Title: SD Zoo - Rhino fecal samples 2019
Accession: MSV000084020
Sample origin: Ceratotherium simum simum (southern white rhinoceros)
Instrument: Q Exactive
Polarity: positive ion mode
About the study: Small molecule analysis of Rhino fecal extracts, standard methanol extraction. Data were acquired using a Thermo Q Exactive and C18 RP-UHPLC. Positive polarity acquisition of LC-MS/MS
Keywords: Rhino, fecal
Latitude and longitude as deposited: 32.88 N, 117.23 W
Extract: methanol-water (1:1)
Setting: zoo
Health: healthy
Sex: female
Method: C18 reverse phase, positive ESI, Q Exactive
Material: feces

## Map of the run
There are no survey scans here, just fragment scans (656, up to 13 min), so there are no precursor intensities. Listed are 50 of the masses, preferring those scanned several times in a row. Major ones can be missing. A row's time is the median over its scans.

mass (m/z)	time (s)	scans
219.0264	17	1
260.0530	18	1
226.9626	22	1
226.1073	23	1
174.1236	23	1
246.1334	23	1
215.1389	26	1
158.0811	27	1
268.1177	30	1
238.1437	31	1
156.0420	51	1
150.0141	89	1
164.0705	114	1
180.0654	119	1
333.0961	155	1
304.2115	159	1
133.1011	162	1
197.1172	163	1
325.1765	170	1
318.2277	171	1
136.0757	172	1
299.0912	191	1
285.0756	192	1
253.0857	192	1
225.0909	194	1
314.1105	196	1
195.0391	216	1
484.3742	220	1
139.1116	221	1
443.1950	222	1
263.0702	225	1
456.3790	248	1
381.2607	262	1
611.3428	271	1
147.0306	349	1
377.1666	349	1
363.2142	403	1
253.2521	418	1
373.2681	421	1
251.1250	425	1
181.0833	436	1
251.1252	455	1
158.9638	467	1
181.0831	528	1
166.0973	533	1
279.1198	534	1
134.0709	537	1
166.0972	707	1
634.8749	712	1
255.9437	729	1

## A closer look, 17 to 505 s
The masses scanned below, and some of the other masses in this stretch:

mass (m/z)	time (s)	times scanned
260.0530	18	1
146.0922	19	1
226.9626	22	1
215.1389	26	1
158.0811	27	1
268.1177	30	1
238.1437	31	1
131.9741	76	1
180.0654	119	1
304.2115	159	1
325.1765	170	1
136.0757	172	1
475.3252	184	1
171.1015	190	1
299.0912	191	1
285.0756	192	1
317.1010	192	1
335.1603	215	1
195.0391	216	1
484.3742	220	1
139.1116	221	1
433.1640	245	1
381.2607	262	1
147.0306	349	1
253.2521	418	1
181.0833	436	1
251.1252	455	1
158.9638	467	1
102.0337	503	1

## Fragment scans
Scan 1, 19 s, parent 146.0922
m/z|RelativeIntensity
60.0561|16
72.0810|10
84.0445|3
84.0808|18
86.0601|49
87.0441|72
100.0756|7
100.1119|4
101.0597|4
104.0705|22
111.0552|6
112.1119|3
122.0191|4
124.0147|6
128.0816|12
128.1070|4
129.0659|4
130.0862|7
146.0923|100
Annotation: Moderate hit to 4-guanidinobutanoic acid, N=C(N)NCCCC(=O)O; C5H11N3O2 as [M+H]+. The formula is firmer than the structure. (Organic acids and derivatives > Carboxylic acids and derivatives).
Peak assignments:
  146.0923 precursor
  129.0659 C5H9N2O2+
  128.0816 C5H10N3O+
  111.0552 C5H7N2O+
  104.0705 C4H10NO2+
  87.0441 C4H7O2+
  86.0601 C4H8NO+

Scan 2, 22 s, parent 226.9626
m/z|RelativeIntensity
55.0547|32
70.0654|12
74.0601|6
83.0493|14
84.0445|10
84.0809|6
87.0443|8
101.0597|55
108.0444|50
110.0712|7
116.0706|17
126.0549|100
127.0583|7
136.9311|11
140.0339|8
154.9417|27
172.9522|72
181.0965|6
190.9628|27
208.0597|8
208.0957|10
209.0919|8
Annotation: Not annotated.

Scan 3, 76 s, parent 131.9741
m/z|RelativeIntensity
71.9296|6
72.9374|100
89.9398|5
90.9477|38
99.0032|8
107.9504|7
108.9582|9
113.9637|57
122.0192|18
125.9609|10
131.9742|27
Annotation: Likely inorganic or metal-containing ion.

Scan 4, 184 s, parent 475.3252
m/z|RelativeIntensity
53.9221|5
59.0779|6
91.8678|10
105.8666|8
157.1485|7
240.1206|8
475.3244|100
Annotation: Ion formula C24H44N4NaO4+; adduct and structure open. This ion alone may not settle the call.

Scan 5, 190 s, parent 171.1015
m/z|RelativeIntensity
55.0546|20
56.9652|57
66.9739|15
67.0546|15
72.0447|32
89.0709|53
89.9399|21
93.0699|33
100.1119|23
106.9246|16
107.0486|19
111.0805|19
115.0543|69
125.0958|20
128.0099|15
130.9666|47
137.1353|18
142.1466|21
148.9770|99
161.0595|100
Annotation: Ion formula C9H15O3+; adduct and structure open. This scan alone may not settle the call.

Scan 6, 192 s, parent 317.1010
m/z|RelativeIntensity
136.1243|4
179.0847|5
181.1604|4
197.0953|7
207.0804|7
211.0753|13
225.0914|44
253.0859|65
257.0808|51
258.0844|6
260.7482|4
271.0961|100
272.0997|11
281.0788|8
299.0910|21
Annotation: C17H17O6+; most likely C17H16O6 as [M+H]+. No structure assigned.
Peak assignments:
  299.0910 C17H15O5+
  271.0961 C16H15O4+
  257.0808 C15H13O4+
  253.0859 C16H13O3+
  225.0914 C15H13O2+
  211.0753 C14H11O2+
  207.0804 C15H11O+
  197.0953 C14H13O+
  179.0847 C14H11+
Ranked candidates for C17H16O6 [M+H]+:
  O=C(O)Cc1cc(Cc2ccc(O)c(CC(=O)O)c2)ccc1O 0.10
  CC1(C)OC(CC(=O)O)CC2=C1C(=O)c1c(O)cccc1C2=O 0.06
  something else 0.84

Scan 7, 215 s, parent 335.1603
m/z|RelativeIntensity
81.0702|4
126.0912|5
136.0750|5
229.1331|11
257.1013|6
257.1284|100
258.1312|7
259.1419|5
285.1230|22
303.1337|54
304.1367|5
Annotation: C17H23N2O5+; most likely C17H22N2O5 as [M+H]+. No structure assigned.
Peak assignments:
  303.1337 C16H19N2O4+
  285.1230 C16H17N2O3+
  257.1284 C15H17N2O2+
  229.1331 C14H17N2O+
  136.0750 C8H10NO+
  126.0912 C7H12NO+
  81.0702 C6H9+

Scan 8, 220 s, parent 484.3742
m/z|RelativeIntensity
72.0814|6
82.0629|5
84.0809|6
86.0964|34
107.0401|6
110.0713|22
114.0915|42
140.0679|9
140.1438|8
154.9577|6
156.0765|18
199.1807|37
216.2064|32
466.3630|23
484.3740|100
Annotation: Tentative composition C26H50N3O5+.
Peak assignments:
  484.3740 precursor
  466.3630 C26H48N3O4+
  216.2064 C11H26N3O+
  199.1807 C11H23N2O+
  156.0765 C6H10N3O2+
  140.1438 C9H18N+
  114.0915 C6H12NO+
  110.0713 C5H8N3+
  86.0964 C5H12N+
  84.0809 C5H10N+
  72.0814 C4H10N+

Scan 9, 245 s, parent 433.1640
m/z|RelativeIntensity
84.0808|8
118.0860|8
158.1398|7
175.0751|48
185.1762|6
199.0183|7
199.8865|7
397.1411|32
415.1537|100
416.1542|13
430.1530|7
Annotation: Level 4: C17H18F2N10O2 | [M+H]+.
Peak assignments:
  415.1537 C17H17F2N10O+
  397.1411 C17H16FN9O2+•
  118.0860 C5H12NO2+
  84.0808 C5H10N+

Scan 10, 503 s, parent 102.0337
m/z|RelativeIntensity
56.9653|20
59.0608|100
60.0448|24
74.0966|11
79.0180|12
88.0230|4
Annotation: No confident match or formula.

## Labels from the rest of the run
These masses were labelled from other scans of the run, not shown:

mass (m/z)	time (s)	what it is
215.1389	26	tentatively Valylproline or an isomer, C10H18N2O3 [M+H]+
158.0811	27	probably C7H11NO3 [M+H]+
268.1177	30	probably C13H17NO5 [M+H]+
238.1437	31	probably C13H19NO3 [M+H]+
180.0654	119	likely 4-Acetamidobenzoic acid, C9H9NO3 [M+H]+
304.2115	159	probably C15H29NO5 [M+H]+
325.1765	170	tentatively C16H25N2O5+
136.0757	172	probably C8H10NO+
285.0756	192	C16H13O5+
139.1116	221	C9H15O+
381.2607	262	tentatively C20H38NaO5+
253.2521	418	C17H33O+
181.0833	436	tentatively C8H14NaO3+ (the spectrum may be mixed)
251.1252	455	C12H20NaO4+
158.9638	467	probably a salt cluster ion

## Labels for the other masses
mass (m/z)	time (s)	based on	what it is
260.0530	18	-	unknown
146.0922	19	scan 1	tentatively 4-guanidinobutanoic acid or an isomer, C5H11N3O2 [M+H]+
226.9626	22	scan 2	unknown
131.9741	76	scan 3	probably an inorganic or metal-containing ion
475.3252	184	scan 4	probably C24H44N4NaO4+
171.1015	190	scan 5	probably C9H15O3+
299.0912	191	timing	probably [M+H-H2O]+ of the molecule that gives 317.1010 (C17H16O6)
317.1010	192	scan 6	probably C17H16O6 [M+H]+
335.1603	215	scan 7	probably C17H22N2O5 [M+H]+
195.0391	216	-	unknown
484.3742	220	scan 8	tentatively C26H50N3O5+
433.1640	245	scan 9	probably C17H18F2N10O2 [M+H]+
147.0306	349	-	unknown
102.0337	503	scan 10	unknown

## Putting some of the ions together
- At 192 s, 2 masses probably come from one molecule, C17H16O6: 317.1010 [M+H]+ and 299.0912 [M+H-H2O]+.